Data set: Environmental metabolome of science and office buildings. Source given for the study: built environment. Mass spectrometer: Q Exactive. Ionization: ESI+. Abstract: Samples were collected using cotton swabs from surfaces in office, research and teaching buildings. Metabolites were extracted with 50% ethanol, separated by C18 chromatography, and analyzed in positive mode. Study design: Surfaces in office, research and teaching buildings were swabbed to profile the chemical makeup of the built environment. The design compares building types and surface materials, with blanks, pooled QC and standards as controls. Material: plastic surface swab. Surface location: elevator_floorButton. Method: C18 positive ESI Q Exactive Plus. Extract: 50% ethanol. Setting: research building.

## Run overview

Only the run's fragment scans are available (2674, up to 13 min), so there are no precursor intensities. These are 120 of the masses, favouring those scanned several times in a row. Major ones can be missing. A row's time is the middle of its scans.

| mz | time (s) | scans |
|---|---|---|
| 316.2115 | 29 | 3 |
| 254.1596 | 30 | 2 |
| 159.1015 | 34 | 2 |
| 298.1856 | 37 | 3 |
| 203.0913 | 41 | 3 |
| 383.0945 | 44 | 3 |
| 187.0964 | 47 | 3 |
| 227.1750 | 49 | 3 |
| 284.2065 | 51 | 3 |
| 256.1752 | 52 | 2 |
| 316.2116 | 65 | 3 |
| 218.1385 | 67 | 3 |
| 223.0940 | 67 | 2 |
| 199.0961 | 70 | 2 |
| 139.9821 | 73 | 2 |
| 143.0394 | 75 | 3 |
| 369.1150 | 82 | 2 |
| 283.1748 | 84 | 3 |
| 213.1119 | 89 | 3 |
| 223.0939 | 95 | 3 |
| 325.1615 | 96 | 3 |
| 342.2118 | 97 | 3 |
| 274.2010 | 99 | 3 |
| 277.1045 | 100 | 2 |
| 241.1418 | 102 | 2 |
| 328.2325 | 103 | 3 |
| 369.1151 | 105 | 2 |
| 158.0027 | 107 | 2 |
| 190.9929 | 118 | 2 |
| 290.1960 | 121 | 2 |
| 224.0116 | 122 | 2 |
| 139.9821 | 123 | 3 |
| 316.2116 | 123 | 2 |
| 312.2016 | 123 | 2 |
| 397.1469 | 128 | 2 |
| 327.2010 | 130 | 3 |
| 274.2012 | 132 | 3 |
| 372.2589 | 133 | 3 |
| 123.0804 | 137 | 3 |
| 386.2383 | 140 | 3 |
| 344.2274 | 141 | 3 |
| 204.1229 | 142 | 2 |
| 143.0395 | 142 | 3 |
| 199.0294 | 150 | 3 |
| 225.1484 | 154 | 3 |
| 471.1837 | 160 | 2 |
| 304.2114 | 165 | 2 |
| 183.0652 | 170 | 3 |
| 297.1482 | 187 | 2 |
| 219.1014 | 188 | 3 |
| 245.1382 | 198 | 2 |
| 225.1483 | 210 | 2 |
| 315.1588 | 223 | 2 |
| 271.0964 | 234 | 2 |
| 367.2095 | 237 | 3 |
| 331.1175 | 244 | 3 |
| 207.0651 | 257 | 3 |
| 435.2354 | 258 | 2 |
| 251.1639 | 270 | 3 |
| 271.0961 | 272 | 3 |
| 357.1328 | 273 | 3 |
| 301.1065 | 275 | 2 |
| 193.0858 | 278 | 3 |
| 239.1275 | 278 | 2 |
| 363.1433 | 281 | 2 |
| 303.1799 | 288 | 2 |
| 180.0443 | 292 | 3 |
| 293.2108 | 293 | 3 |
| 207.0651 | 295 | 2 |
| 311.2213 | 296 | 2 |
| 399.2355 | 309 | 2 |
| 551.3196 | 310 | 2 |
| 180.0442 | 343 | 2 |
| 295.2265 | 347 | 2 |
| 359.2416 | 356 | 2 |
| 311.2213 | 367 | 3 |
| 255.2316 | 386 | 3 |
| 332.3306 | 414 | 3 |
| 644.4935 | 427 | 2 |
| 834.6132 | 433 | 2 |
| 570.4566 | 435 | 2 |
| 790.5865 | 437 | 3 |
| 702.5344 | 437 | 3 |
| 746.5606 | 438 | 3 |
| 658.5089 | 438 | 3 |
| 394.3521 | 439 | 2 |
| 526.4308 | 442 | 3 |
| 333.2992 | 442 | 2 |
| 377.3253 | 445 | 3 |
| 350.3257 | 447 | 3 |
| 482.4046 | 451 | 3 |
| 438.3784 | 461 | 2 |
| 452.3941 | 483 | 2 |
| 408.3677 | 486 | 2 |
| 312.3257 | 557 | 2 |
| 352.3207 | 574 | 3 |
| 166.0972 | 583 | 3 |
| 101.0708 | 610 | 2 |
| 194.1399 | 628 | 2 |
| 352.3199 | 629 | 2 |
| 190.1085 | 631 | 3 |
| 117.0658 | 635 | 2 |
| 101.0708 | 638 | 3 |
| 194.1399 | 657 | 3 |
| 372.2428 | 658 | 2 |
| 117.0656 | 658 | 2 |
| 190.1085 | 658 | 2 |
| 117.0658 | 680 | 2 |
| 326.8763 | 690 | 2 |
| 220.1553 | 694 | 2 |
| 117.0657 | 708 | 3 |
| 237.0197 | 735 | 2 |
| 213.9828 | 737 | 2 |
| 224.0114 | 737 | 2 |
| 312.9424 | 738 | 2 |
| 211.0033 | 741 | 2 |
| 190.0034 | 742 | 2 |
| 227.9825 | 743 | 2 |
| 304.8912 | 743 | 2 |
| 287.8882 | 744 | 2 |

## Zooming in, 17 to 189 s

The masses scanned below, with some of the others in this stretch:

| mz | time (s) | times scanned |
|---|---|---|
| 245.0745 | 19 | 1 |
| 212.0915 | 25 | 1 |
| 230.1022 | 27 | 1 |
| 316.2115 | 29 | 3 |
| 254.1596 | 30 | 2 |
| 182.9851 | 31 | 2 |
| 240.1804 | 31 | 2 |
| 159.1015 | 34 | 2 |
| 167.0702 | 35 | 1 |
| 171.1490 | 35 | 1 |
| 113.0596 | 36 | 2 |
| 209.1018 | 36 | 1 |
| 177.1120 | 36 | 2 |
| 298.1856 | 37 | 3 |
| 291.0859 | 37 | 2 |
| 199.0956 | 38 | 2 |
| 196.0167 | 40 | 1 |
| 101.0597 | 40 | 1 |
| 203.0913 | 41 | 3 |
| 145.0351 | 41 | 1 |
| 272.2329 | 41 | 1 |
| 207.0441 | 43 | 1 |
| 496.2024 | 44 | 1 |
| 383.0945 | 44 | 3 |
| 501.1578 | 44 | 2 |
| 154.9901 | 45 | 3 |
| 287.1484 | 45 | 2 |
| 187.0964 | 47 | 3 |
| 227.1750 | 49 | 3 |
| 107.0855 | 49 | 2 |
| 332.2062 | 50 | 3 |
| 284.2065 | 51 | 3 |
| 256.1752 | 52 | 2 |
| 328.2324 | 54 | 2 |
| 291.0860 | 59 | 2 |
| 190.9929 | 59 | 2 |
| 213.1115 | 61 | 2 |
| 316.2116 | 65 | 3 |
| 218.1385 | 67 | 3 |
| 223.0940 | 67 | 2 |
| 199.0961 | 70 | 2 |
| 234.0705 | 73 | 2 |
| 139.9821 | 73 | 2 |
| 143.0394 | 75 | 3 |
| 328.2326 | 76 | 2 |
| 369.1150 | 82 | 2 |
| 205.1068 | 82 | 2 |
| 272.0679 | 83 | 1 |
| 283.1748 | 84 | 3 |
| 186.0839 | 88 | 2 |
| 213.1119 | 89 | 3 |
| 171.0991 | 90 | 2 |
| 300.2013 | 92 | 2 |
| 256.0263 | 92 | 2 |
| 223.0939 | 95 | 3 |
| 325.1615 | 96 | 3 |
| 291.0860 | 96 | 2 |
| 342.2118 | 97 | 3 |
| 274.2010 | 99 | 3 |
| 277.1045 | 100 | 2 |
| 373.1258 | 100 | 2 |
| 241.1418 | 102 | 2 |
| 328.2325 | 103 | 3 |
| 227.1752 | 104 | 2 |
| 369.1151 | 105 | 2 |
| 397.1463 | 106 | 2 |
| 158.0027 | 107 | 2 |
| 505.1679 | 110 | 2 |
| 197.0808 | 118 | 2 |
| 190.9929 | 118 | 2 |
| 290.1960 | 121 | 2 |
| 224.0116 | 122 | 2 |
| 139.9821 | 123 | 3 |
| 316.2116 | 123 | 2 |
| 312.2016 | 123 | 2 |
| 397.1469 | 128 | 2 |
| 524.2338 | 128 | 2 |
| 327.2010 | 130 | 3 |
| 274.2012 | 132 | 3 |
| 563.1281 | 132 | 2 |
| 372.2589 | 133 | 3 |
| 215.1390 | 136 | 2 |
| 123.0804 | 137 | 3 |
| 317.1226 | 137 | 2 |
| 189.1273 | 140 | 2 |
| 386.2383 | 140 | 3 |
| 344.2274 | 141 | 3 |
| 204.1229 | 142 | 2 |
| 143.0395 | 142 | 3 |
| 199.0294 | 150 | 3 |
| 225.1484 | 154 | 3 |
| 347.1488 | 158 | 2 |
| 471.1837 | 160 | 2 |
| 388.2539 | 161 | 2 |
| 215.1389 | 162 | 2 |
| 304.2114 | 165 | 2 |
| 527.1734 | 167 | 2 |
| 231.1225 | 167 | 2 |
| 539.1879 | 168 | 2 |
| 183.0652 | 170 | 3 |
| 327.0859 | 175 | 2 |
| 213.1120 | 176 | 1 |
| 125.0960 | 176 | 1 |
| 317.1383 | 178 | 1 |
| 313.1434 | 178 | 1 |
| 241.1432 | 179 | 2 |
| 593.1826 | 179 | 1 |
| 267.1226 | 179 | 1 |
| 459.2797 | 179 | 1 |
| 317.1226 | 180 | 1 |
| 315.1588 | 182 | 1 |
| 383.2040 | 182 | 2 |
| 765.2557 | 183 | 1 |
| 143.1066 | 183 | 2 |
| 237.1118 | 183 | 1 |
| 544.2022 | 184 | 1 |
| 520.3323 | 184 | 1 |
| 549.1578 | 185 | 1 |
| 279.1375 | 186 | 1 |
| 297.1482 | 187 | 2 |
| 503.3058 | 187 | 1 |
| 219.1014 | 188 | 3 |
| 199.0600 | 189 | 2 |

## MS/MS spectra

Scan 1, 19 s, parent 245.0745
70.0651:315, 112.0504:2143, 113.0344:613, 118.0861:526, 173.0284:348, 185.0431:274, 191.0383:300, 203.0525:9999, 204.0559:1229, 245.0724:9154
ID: Low-mass fragments fit 118.0861 C5H12NO2+, 112.0504 C4H6N3O+. Ranked ion formulas (unconfirmed): C13H13N2OS+ 0.20. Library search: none.

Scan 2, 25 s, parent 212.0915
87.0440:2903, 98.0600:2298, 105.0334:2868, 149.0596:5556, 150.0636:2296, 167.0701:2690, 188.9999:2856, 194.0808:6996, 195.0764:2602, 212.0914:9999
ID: The ion is C10H14NO4+.
Assigned peaks: 212.0914 precursor; 194.0808 C10H12NO3+ (loss of H2O); 167.0701 C9H11O3+ (loss of CH3NO); 149.0596 C9H9O2+ (loss of CH5NO2); 105.0334 C7H5O+; 98.0600 C5H8NO+; 87.0440 C4H7O2+

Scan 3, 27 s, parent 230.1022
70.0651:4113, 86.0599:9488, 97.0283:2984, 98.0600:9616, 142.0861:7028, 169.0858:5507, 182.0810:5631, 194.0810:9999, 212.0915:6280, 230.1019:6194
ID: Ion formula probably C10H16NO5+.
Assigned peaks: 230.1019 precursor; 212.0915 C10H14NO4+ (loss of H2O); 194.0810 C10H12NO3+ (loss of 2 H2O); 182.0810 C9H12NO3+ (loss of CH4O2); 169.0858 C9H13O3+ (loss of CH3NO2); 142.0861 C7H12NO2+ (loss of C3H4O3); 98.0600 C5H8NO+; 97.0283 C5H5O2+; 86.0599 C4H8NO+; 70.0651 C4H8N+

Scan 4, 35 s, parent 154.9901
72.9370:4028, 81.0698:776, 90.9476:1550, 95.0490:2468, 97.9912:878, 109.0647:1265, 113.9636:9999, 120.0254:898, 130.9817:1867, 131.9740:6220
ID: Probably not a sample metabolite as such: iron adduct ion, FeC4H7N2O+.

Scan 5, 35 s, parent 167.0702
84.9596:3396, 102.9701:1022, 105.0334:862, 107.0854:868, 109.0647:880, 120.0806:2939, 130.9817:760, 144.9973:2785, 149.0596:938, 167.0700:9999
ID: Losses from the precursor: H2O to 149.0596. Low-mass fragments fit 109.0647 C7H9O+, 107.0854 C8H11+. Formula: undetermined. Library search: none.

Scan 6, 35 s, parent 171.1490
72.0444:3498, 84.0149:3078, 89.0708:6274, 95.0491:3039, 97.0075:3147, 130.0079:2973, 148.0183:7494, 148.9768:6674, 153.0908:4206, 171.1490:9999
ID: The ion is C9H19N2O+. This scan alone may not settle the call. Some main peaks are unassigned, so the spectrum may be mixed.

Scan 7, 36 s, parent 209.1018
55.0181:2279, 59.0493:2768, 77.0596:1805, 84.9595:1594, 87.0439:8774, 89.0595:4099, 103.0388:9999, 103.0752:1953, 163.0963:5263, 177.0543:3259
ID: The ion is C8H17O6+.
Assigned peaks: 163.0963 C7H15O4+ (loss of CH2O2); 103.0752 C5H11O2+; 103.0388 C4H7O3+; 89.0595 C4H9O2+; 87.0439 C4H7O2+; 77.0596 C3H9O2+; 59.0493 C3H7O+; 55.0181 C3H3O+

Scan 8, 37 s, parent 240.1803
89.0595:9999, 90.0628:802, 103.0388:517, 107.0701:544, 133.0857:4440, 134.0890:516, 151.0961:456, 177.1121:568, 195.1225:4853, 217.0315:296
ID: [M+NH4]+ of C10H22O5, probably 3,6,9,12-Tetraoxatetradecan-1-ol, CCOCCOCCOCCOCCO. Likely class: Organooxygen compounds.
Assigned peaks: 195.1225 C8H19O5+ (loss of C2H7N); 177.1121 C8H17O4+; 151.0961 C6H15O4+ (*OCCOCCOCCO); 107.0701 C4H11O3+ (*OCCOCCO); 103.0388 C4H7O3+; 89.0595 C4H9O2+
Candidates for C10H22O5 [M+NH4]+, with the chance of each: 0.75 3,6,9,12-Tetraoxatetradecan-1-ol, CCOCCOCCOCCOCCO; 0.25 not listed

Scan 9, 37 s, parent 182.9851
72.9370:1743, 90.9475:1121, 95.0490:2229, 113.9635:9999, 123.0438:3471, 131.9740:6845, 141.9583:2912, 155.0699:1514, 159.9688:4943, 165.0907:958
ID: Probably not a sample metabolite as such: iron adduct ion, FeC5H7N2O2+.

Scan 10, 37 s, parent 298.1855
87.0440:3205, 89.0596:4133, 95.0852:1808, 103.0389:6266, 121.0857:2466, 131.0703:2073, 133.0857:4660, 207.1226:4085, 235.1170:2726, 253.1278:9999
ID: Ion formula probably C12H28NO7+.
Assigned peaks: 253.1278 C10H21O7+ (loss of C2H7N); 235.1170 C10H19O6+; 207.1226 C9H19O5+ (loss of C3H9NO2); 133.0857 C6H13O3+; 131.0703 C6H11O3+; 121.0857 C5H13O3+; 103.0389 C4H7O3+; 95.0852 C7H11+; 89.0596 C4H9O2+; 87.0440 C4H7O2+

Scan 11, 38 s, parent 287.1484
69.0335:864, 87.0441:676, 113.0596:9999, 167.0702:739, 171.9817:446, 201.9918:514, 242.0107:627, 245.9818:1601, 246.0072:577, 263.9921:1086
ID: Ion C14H23O6+, likely [M+H]+ of C14H22O6; structure open.
Assigned peaks: 167.0702 C9H11O3+; 113.0596 C6H9O2+; 87.0441 C4H7O2+; 69.0335 C4H5O+
Candidates for C14H22O6 [M+H]+, with the chance of each: 0.44 C=C(C)C(=O)OCCOCCOCCOC(=O)C(=C)C; 0.56 not listed

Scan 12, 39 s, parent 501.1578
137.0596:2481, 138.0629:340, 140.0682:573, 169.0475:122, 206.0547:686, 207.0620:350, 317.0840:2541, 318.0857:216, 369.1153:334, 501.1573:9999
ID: [M+Na]+ of C20H30O13; a weak lead is COc1cc(OC)c(OC2OC(COC3OCC(O)(CO)C3O)C(O)C(O)C2O)c(OC)c1 or something close to it. Likely class: Organooxygen compounds.
Assigned peaks: 501.1573 precursor; 369.1153 C15H22NaO9+; 317.0840 C11H18NaO9+; 207.0620 C9H12NaO4+; 206.0547 C9H11NaO4+•; 169.0475 C6H10NaO4+; 137.0596 C8H9O2+

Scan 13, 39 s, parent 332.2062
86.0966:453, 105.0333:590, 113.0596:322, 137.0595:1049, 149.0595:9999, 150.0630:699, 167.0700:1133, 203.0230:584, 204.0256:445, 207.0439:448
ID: Ion C16H30NO6+, likely [M+NH4]+ of C16H26O6; structure open. This scan alone may not settle the call.
Assigned peaks: 167.0700 C9H11O3+; 149.0595 C9H9O2+; 137.0595 C8H9O2+; 105.0333 C7H5O+

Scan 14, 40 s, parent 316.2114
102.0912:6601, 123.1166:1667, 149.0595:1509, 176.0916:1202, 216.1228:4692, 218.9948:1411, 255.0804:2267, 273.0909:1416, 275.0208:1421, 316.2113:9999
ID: Ion C16H30NO5+, likely [M+H]+ of C16H29NO5; structure open.
Assigned peaks: 316.2113 precursor; 216.1228 C10H18NO4+; 176.0916 C7H14NO4+; 149.0595 C9H9O2+; 123.1166 C9H15+; 102.0912 C5H12NO+
Candidates for C16H29NO5 [M+H]+, with the chance of each: 0.38 COC(=O)CCC(=O)OCCN1C(C)(C)CC(O)CC1(C)C; 0.18 C=C(CC(=O)OC)OOCCN1C(C)(C)CC(O)CC1(C)C; 0.44 not listed

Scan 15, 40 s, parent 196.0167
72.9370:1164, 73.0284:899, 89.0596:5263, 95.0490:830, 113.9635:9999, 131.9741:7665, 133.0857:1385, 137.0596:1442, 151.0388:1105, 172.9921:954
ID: Likely metal adduct ion.

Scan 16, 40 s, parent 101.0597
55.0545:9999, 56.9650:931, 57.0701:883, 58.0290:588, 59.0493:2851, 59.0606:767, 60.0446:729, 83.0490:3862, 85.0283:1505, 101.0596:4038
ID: Likely 5-valerolactone, O=C1CCCCO1 or a close isomer (C5H8O2, [M+H]+). Likely class: Lactones.
Assigned peaks: 101.0596 precursor; 85.0283 C4H5O2+ (loss of CH4); 83.0490 C5H7O+ (loss of H2O); 59.0493 C3H7O+ (loss of C2H2O); 57.0701 C4H9+ (loss of CO2); 55.0545 C4H7+ (loss of CH2O2)
Candidates for C5H8O2 [M+H]+, with the chance of each: 0.25 5-valerolactone, O=C1CCCCO1; 0.04 Gamma-Valerolactone, CC1CCC(=O)O1; 0.71 not listed

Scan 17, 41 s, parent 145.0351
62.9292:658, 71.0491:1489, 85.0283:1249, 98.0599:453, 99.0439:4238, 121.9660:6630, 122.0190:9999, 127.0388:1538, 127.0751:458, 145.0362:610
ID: Low-mass fragments fit 99.0439 C5H7O2+, 85.0283 C4H5O2+, 71.0491 C4H7O+. Formula: undetermined. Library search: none.

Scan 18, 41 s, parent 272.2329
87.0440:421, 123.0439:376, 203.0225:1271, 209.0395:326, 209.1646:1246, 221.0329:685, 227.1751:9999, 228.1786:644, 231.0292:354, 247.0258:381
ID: Losses from the precursor: C2H7N to 227.1751. Ranked ion formulas (unconfirmed): C14H30N3O2+ 0.19. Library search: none.

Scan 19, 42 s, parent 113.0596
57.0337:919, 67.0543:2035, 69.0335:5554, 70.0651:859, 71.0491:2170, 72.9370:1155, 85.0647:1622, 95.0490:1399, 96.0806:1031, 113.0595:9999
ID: Losses from the precursor: H2O to 95.0490, CO to 85.0647, C2H2O to 71.0491, CH2O2 to 67.0543. Low-mass fragments fit 95.0490 C6H7O+, 85.0647 C5H9O+, 71.0491 C4H7O+, 69.0335 C4H5O+, 67.0543 C5H7+, 57.0337 C3H5O+. Formula: undetermined. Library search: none.

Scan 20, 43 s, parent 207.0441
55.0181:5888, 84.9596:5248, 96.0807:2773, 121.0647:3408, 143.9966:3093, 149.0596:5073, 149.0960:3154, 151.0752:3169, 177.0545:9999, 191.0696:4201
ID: Low-mass fragments fit 55.0181 C3H3O+. Formula: undetermined. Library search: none.

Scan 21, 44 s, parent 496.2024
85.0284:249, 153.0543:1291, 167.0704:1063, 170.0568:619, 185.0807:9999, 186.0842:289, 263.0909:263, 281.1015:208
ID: Appears at about the same time as scan 12, and together they fit one molecule, C20H30O13, as [M+Na]+ there and [M+NH4]+ here. From this scan alone: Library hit: 2-[(3,4,5-trihydroxyoxan-2-yl)oxymethyl]-6-(3,4,5-trimethoxyphenoxy)oxane-3,4,5-triol; C20H30O13; [M+NH4]+; O(CC1OC(Oc2cc(OC)c(OC)c(OC)c2)C(O)C(O)C1O)C1OCC(O)C(O)C1O. Regioisomers cannot be ruled out by MS2. (Organooxygen compounds).
Assigned peaks: 263.0909 C14H15O5+; 185.0807 C9H13O4+; 167.0704 C9H11O3+; 153.0543 C8H9O3+; 85.0284 C4H5O2+

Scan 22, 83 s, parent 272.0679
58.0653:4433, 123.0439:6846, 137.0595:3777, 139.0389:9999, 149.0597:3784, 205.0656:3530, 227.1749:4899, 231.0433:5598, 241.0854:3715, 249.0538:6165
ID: Ion formula probably C16H11NNaO2+. Another ion of the same compound would help confirm this.

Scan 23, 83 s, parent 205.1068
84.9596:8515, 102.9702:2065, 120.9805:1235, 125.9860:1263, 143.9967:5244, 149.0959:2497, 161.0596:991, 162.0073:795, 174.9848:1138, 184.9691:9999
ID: The ion is C9H17O5+. This scan alone may not settle the call. Some main peaks are unassigned, so the spectrum may be mixed.

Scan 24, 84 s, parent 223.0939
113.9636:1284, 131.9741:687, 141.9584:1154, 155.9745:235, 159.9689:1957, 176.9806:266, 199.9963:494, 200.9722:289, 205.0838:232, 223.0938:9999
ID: Ion formula probably C10H16NaO4+. Another ion of the same compound would help confirm this.

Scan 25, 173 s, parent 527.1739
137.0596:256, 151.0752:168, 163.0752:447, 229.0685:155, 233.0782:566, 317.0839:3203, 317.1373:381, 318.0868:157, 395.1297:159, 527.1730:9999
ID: Ion C22H32NaO13+, likely [M+Na]+ of C22H32O13; structure open.
Assigned peaks: 527.1730 precursor; 395.1297 C17H24NaO9+; 317.1373 C18H21O5+; 317.0839 C11H18NaO9+; 233.0782 C11H14NaO4+; 229.0685 C8H14NaO6+; 163.0752 C10H11O2+; 151.0752 C9H11O2+; 137.0596 C8H9O2+
Candidates for C22H32O13 [M+Na]+, with the chance of each: 0.18 COc1cc(C=CCO)cc(OC)c1OC1OC(COC2OCC(O)(CO)C2O)C(O)C(O)C1O; 0.82 not listed

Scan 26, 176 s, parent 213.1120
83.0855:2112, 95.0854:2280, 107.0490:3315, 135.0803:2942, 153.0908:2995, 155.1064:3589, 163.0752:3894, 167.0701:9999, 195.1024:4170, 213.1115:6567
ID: The ion is C11H17O4+. Likely class: Phenols.
Assigned peaks: 213.1115 precursor; 167.0701 C9H11O3+ (loss of C2H6O); 163.0752 C10H11O2+; 155.1064 C9H15O2+ (loss of C2H2O2); 153.0908 C9H13O2+ (loss of C2H4O2); 135.0803 C9H11O+ (loss of C2H6O3); 107.0490 C7H7O+; 95.0854 C7H11+; 83.0855 C6H11+

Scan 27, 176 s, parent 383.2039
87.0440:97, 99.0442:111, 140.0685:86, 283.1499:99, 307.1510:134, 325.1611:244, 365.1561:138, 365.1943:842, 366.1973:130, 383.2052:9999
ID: Ion C18H32NaO7+, likely [M+Na]+ of C18H32O7; structure open.
Assigned peaks: 383.2052 precursor; 365.1943 C18H30NaO6+ (loss of H2O); 325.1611 C15H26NaO6+ (loss of C3H6O); 307.1510 C15H24NaO5+ (loss of C3H8O2); 99.0442 C5H7O2+; 87.0440 C4H7O2+

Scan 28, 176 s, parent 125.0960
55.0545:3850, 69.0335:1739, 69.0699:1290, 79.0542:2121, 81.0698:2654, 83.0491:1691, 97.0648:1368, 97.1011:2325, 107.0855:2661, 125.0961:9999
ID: The ion is C8H13O+.
Assigned peaks: 125.0961 precursor; 107.0855 C8H11+ (loss of H2O); 97.1011 C7H13+ (loss of CO); 97.0648 C6H9O+ (loss of C2H4); 83.0491 C5H7O+ (loss of C3H6); 81.0698 C6H9+ (loss of C2H4O); 79.0542 C6H7+ (loss of C2H6O); 69.0699 C5H9+ (loss of C3H4O); 69.0335 C4H5O+ (loss of C4H8); 55.0545 C4H7+ (loss of C4H6O)

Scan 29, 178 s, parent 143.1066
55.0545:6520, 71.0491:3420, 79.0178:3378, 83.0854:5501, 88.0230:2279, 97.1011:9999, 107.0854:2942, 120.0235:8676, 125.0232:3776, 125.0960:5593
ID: The ion is C8H15O2+. Possibly formed in the source.
Assigned peaks: 125.0960 C8H13O+ (loss of H2O); 107.0854 C8H11+ (loss of 2 H2O); 97.1011 C7H13+ (loss of CH2O2); 83.0854 C6H11+ (loss of C2H4O2); 71.0491 C4H7O+ (loss of C4H8O); 55.0545 C4H7+ (loss of C4H8O2)

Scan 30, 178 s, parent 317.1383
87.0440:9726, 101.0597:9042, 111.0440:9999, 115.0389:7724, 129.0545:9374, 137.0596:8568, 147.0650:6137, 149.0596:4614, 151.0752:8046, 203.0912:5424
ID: The ion is C18H21O5+.
Assigned peaks: 203.0912 C9H15O5+; 151.0752 C9H11O2+; 149.0596 C9H9O2+; 147.0650 C6H11O4+; 137.0596 C8H9O2+; 129.0545 C6H9O3+; 115.0389 C5H7O3+; 111.0440 C6H7O2+; 101.0597 C5H9O2+; 87.0440 C4H7O2+

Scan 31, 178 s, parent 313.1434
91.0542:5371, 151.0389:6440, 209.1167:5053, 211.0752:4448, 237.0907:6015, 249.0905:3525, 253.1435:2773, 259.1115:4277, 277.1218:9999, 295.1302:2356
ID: The ion is C19H21O4+.
Assigned peaks: 277.1218 C19H17O2+ (loss of 2 H2O); 259.1115 C19H15O+ (loss of 3 H2O); 249.0905 C17H13O2+; 237.0907 C16H13O2+ (loss of C3H8O2); 211.0752 C14H11O2+; 209.1167 C12H17O3+; 151.0389 C8H7O3+; 91.0542 C7H7+

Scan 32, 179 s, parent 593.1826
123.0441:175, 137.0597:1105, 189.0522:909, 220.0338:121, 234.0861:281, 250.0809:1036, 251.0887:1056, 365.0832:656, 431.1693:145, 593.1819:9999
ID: Ion C26H34NaO14+, likely [M+Na]+ of C26H34O14; structure open.
Assigned peaks: 593.1819 precursor; 431.1693 C23H27O8+; 365.0832 C15H18NaO9+; 251.0887 C11H16NaO5+; 250.0809 C11H15NaO5+•; 234.0861 C11H15NaO4+•; 220.0338 C9H9NaO5+•; 189.0522 C9H10NaO3+; 137.0597 C8H9O2+; 123.0441 C7H7O2+
Candidates for C26H34O14 [M+Na]+, with the chance of each: 0.15 COc1cc(C(=O)OCC2OC(Oc3c(OC)cc(CC(O)CO)cc3OC)C(O)C(O)C2O)cc(OC)c1O (in silico); 0.85 not listed

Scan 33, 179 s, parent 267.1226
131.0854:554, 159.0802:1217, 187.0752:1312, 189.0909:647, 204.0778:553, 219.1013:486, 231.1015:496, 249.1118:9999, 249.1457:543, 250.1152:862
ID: Ion C14H19O5+, likely [M+H]+ of C14H18O5; structure open.
Assigned peaks: 249.1118 C14H17O4+ (loss of H2O); 231.1015 C14H15O3+ (loss of 2 H2O); 219.1013 C13H15O3+ (loss of CH4O2); 189.0909 C12H13O2+ (loss of C2H6O3); 187.0752 C12H11O2+; 159.0802 C11H11O+; 131.0854 C10H11+

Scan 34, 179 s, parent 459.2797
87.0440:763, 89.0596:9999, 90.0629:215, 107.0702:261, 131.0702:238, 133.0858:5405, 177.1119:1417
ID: C20H42O11, [M+H]+: decaethylene glycol or an isomer (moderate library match). OCCOCCOCCOCCOCCOCCOCCOCCOCCOCCO. Compound class: Organic oxygen compounds / Organooxygen compounds.
Assigned peaks: 177.1119 C8H17O4+; 133.0858 C6H13O3+; 131.0702 C6H11O3+; 107.0702 C4H11O3+; 89.0596 C4H9O2+; 87.0440 C4H7O2+

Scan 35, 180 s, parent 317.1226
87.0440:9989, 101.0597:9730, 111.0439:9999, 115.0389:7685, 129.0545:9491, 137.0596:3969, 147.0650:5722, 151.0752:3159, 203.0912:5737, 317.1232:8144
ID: Ion formula probably C14H21O8+.
Assigned peaks: 317.1232 precursor; 203.0912 C9H15O5+; 151.0752 C9H11O2+; 147.0650 C6H11O4+; 137.0596 C8H9O2+; 129.0545 C6H9O3+; 115.0389 C5H7O3+; 111.0439 C6H7O2+; 101.0597 C5H9O2+; 87.0440 C4H7O2+

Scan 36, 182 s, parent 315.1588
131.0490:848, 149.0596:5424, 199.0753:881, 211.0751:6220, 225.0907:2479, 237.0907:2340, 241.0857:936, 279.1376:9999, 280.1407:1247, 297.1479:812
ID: The ion is C19H23O4+.
Assigned peaks: 297.1479 C19H21O3+ (loss of H2O); 279.1376 C19H19O2+ (loss of 2 H2O); 241.0857 C15H13O3+ (loss of C4H10O); 237.0907 C16H13O2+; 225.0907 C15H13O2+ (loss of C4H10O2); 211.0751 C14H11O2+; 199.0753 C13H11O2+; 149.0596 C9H9O2+; 131.0490 C9H7O+

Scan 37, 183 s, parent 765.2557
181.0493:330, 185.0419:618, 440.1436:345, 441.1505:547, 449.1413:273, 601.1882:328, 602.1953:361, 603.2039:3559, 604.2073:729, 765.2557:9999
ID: [M+Na]+ of Eleutheroside E (C34H46O18); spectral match. COc1cc(C2OCC3C(c4cc(OC)c(OC5OC(CO)C(O)C(O)C5O)c(OC)c4)OCC23)cc(OC)c1OC1OC(CO)C(O)C(O)C1O Regioisomers cannot be ruled out by MS2. Belongs to Lignan glycosides.
Assigned peaks: 765.2557 precursor; 603.2039 C28H36NaO13+; 602.1953 C28H35NaO13+•; 601.1882 C28H34NaO13+; 449.1413 C20H26NaO10+; 441.1505 C22H26NaO8+; 185.0419 C6H10NaO5+; 181.0493 C9H9O4+

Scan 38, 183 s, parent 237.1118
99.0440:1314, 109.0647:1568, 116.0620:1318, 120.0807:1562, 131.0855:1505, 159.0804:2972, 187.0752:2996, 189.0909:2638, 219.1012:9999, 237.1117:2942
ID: C13H17O4+ fits the precursor's mass; [M+H]+ of C13H16O4. Structure not assigned.
Assigned peaks: 237.1117 precursor; 219.1012 C13H15O3+ (loss of H2O); 189.0909 C12H13O2+ (loss of CH4O2); 187.0752 C12H11O2+; 159.0804 C11H11O+ (loss of C2H6O3); 131.0855 C10H11+; 116.0620 C9H8+•; 109.0647 C7H9O+; 99.0440 C5H7O2+

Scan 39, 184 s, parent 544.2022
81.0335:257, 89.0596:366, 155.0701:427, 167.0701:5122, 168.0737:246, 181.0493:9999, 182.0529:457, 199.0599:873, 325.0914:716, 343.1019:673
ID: Ion C24H34NO13+, likely [M+NH4]+ of C24H30O13; structure open. Likely class: Tannins.
Assigned peaks: 343.1019 C15H19O9+; 325.0914 C15H17O8+; 199.0599 C9H11O5+; 181.0493 C9H9O4+; 167.0701 C9H11O3+; 155.0701 C8H11O3+
Candidates for C24H30O13 [M+NH4]+, with the chance of each: 0.18 COc1cc(C(=O)OCC2OC(Oc3c(OC)cc(CO)cc3OC)C(O)C(O)C2O)cc(OC)c1O (in silico); 0.03 COc1cc(COC2OC(COC(=O)c3cc(OC)c(O)c(OC)c3)C(O)C(O)C2O)cc(OC)c1O (in silico); 0.79 not listed

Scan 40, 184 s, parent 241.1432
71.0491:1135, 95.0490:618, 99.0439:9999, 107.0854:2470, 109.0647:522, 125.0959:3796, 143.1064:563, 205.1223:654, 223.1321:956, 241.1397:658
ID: Ion C13H21O4+, likely [M+H]+ of C13H20O4; structure open.
Assigned peaks: 223.1321 C13H19O3+ (loss of H2O); 205.1223 C13H17O2+ (loss of 2 H2O); 143.1064 C8H15O2+ (loss of C5H6O2); 125.0959 C8H13O+; 109.0647 C7H9O+; 107.0854 C8H11+; 99.0439 C5H7O2+; 95.0490 C6H7O+; 71.0491 C4H7O+
Candidates for C13H20O4 [M+H]+, with the chance of each: 0.13 6,6-dimethylundecane-2,5,7,10-tetrone, CC(=O)CCC(=O)C(C)(C)C(=O)CCC(C)=O (in silico); 0.08 tridecane-2,5,9,12-tetrone, CC(=O)CCC(=O)CCCC(=O)CCC(C)=O; 0.03 CC12CCC3(OO1)C(C)(C)CCC(=O)C3(C)O2; 0.76 not listed

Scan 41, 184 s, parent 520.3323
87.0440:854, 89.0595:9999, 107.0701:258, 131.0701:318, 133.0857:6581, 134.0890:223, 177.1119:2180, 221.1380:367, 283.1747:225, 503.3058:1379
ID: Neutral formula C22H46O12 ([M+NH4]+); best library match undecaethylene glycol, SMILES OCCOCCOCCOCCOCCOCCOCCOCCOCCOCCOCCO. No standard was run, so an isomer is possible. Class: Organic oxygen compounds > Organooxygen compounds.
Assigned peaks: 503.3058 C22H47O12+ (loss of NH3); 221.1380 C10H21O5+ (*CCOCCOCCOCCOCCO); 177.1119 C8H17O4+ (*CCOCCOCCOCCO); 133.0857 C6H13O3+ (*CCOCCOCCO); 131.0701 C6H11O3+; 89.0595 C4H9O2+ (*CCOCCO); 87.0440 C4H7O2+

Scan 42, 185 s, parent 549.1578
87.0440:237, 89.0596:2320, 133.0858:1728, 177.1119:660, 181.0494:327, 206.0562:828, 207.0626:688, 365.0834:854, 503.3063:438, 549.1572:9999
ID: Appears at about the same time as scan 39, and together they fit one molecule, C24H30O13, as [M+NH4]+ there and [M+Na]+ here. So this ion is probably C24H30NaO13+.
Assigned peaks: 549.1572 precursor; 365.0834 C15H18NaO9+; 207.0626 C9H12NaO4+; 206.0562 C11H10O4+•; 181.0494 C9H9O4+; 177.1119 C8H17O4+; 133.0858 C6H13O3+; 89.0596 C4H9O2+; 87.0440 C4H7O2+
Candidates for C24H30O13 [M+Na]+, with the chance of each: 0.17 COc1cc(C(=O)OCC2OC(Oc3c(OC)cc(CO)cc3OC)C(O)C(O)C2O)cc(OC)c1O (in silico); 0.05 COc1cc(C(=O)OCC2OC(Oc3cc(OC)c(OC)c(OC)c3)C(O)C(O)C2O)cc(OC)c1O; 0.78 not listed

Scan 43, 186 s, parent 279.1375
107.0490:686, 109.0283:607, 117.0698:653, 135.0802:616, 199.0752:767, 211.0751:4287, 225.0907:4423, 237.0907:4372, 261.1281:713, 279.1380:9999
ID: The ion is C19H19O2+.
Assigned peaks: 279.1380 precursor; 261.1281 C19H17O+ (loss of H2O); 237.0907 C16H13O2+ (loss of C3H6); 225.0907 C15H13O2+ (loss of C4H6); 211.0751 C14H11O2+ (loss of C5H8); 199.0752 C13H11O2+ (loss of C6H8); 135.0802 C9H11O+; 117.0698 C9H9+; 109.0283 C6H5O2+; 107.0490 C7H7O+

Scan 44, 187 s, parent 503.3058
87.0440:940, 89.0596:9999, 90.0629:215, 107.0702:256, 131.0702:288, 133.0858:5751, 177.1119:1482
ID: Elutes with scan 41, and together they fit one molecule, C22H46O12, as [M+NH4]+ there and [M+H]+ here. [M+H]+, C22H46O12, OCCOCCOCCOCCOCCOCCOCCOCCOCCOCCOCCO, undecaethylene glycol [level 2]. Class: Organic oxygen compounds / Organooxygen compounds.
Assigned peaks: 177.1119 C8H17O4+ (*CCOCCOCCOCCO); 133.0858 C6H13O3+ (*CCOCCOCCO); 131.0702 C6H11O3+; 107.0702 C4H11O3+ (*OCCOCCO); 89.0596 C4H9O2+ (*CCOCCO); 87.0440 C4H7O2+

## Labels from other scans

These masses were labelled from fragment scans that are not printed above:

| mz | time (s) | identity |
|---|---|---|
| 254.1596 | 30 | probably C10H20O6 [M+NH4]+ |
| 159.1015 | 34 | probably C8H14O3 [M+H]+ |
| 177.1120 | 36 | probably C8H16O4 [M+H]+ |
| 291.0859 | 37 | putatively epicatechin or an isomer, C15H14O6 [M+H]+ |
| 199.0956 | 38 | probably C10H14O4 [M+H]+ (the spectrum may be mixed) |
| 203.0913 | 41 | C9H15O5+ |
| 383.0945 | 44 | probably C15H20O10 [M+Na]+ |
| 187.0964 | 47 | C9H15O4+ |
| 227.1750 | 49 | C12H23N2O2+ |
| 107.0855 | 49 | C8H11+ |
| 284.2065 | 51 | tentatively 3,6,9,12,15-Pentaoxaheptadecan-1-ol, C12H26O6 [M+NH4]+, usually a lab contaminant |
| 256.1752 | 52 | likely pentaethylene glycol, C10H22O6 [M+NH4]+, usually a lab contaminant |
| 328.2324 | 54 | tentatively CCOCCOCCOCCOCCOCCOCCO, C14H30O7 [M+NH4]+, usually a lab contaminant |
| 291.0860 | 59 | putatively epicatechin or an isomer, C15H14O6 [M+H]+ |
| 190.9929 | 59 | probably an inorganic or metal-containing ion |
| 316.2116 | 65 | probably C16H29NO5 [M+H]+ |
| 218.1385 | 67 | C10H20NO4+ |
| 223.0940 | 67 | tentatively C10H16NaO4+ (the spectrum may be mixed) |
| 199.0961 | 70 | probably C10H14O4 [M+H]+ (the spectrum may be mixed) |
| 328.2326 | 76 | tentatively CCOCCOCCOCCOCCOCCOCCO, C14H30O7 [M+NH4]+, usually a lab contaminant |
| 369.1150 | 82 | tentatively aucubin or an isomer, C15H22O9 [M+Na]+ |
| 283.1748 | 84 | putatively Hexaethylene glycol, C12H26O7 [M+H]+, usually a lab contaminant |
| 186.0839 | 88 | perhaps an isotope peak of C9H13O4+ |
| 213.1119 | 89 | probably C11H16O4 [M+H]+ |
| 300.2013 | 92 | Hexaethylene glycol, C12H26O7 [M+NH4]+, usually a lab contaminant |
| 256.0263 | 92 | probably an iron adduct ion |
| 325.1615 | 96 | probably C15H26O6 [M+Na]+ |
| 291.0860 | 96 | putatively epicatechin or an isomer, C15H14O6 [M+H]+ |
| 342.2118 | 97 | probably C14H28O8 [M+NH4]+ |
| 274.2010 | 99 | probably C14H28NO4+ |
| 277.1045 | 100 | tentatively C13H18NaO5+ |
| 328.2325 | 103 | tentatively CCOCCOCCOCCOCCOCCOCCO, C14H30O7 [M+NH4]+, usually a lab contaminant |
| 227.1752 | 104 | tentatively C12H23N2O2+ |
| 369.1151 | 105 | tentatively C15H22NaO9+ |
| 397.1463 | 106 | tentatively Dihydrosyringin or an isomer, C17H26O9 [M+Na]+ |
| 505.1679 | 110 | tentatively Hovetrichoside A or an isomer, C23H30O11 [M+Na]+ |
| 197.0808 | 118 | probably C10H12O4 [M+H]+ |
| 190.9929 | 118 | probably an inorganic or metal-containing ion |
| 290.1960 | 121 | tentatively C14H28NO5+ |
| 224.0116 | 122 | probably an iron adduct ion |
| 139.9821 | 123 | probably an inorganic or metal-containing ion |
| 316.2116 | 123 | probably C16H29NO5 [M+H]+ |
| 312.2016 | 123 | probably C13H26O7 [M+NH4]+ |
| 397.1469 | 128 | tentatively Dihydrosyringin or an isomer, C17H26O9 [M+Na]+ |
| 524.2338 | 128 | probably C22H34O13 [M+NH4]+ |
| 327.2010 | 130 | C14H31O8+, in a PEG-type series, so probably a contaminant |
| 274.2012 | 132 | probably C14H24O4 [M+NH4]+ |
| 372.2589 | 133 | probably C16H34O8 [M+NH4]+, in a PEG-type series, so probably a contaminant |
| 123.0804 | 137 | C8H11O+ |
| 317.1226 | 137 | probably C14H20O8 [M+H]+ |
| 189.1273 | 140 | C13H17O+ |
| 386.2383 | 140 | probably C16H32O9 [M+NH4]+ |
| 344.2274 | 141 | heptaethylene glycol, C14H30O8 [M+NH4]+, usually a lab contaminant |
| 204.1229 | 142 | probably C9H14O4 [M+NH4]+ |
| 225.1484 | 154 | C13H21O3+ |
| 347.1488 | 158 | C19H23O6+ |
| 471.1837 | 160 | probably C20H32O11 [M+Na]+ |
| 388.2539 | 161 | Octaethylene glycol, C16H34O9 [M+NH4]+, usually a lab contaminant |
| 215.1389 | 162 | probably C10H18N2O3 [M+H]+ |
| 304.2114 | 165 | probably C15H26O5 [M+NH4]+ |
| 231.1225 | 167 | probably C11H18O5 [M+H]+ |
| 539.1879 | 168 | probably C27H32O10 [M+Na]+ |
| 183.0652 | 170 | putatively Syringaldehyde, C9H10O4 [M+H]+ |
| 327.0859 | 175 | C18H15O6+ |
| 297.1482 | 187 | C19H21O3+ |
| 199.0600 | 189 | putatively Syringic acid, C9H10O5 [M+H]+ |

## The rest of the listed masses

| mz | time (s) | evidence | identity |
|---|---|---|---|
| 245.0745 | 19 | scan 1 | not assigned |
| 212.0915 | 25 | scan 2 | C10H14NO4+ |
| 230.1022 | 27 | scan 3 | tentatively C10H16NO5+ |
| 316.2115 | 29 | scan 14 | probably C16H29NO5 [M+H]+ |
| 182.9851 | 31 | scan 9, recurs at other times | probably an iron adduct ion (perhaps background, or a peak's tail) |
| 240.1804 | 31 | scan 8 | likely 3,6,9,12-Tetraoxatetradecan-1-ol, C10H22O5 [M+NH4]+, usually a lab contaminant |
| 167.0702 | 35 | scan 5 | not assigned |
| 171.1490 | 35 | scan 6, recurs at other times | probably C9H19N2O+ (the spectrum may be mixed) (perhaps background, or a peak's tail) |
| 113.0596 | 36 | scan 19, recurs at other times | not assigned (perhaps background, or a peak's tail) |
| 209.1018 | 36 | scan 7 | C8H17O6+ |
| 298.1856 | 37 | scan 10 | tentatively C12H28NO7+ |
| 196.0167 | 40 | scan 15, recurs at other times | probably a metal adduct ion (perhaps background, or a peak's tail) |
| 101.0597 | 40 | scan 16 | likely 5-valerolactone or an isomer, C5H8O2 [M+H]+ |
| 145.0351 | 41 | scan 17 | not assigned |
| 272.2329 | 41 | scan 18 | not assigned |
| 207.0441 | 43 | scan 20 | not assigned |
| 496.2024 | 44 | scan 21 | putatively 2-[(3,4,5-trihydroxyoxan-2-yl)oxymethyl]-6-(3,4,5-trimethoxyphenoxy)oxane-3,4,5-triol or an isomer, C20H30O13 [M+NH4]+ |
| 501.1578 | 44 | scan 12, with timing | tentatively COc1cc(OC)c(OC2OC(COC3OCC(O)(CO)C3O)C(O)C(O)C2O)c(OC)c1 or an isomer, C20H30O13 [M+Na]+, though it may just be [M+Na]+ of the molecule that gives 496.2024 (C20H30O13) |
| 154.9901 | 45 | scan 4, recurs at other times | probably an iron adduct ion (perhaps background, or a peak's tail) |
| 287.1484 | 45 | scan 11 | probably C14H22O6 [M+H]+ |
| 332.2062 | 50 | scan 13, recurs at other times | probably C16H26O6 [M+NH4]+ (perhaps background, or a peak's tail) |
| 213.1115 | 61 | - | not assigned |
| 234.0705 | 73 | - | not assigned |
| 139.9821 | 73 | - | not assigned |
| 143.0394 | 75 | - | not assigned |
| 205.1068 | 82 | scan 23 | probably C9H17O5+ (the spectrum may be mixed) |
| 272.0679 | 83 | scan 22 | tentatively C16H11NNaO2+ |
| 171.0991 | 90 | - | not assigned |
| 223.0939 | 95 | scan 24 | tentatively C10H16NaO4+ |
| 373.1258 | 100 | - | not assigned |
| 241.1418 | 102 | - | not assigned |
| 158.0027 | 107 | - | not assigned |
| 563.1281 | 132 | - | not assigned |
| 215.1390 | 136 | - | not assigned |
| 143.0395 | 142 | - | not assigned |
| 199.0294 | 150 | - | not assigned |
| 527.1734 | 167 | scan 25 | probably C22H32O13 [M+Na]+ |
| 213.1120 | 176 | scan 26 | C11H17O4+ |
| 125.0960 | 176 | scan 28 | C8H13O+ |
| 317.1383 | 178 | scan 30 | C18H21O5+ |
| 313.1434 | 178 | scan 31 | C19H21O4+ |
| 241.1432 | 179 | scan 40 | probably C13H20O4 [M+H]+ |
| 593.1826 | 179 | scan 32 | probably C26H34O14 [M+Na]+ |
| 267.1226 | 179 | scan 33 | probably C14H18O5 [M+H]+ |
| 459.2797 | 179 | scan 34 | tentatively decaethylene glycol or an isomer, C20H42O11 [M+H]+, usually a lab contaminant |
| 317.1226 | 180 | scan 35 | tentatively C14H21O8+ |
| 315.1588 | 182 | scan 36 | C19H23O4+ |
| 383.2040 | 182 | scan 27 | probably C18H32O7 [M+Na]+ |
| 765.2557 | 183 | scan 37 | putatively Eleutheroside E or an isomer, C34H46O18 [M+Na]+ |
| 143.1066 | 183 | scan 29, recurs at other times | C8H15O2+ (perhaps background, or a peak's tail) |
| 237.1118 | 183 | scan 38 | probably C13H16O4 [M+H]+ |
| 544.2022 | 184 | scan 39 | probably C24H30O13 [M+NH4]+ |
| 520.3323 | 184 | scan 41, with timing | probably [M+NH4]+ of the molecule that gives 503.3058 (putatively undecaethylene glycol), usually a lab contaminant |
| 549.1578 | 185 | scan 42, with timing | probably [M+Na]+ of the molecule that gives 544.2022 (C24H30O13) |
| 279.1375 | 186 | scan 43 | C19H19O2+ |
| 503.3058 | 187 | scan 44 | putatively undecaethylene glycol, C22H46O12 [M+H]+, usually a lab contaminant |
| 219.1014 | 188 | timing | probably [M+H-H2O]+ of the molecule that gives 237.1118 (C13H16O4) |

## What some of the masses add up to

- At 183 s, 2 masses probably come from one molecule, C13H16O4: 237.1118 [M+H]+ and 219.1014 [M+H-H2O]+.
- At 184 s, 2 masses probably come from one molecule, C24H30O13: 544.2022 [M+NH4]+ and 549.1578 [M+Na]+.
- At 187 s, 2 masses probably come from one molecule, putatively undecaethylene glycol (C22H46O12), usually a lab contaminant: 503.3058 [M+H]+ and 520.3323 [M+NH4]+.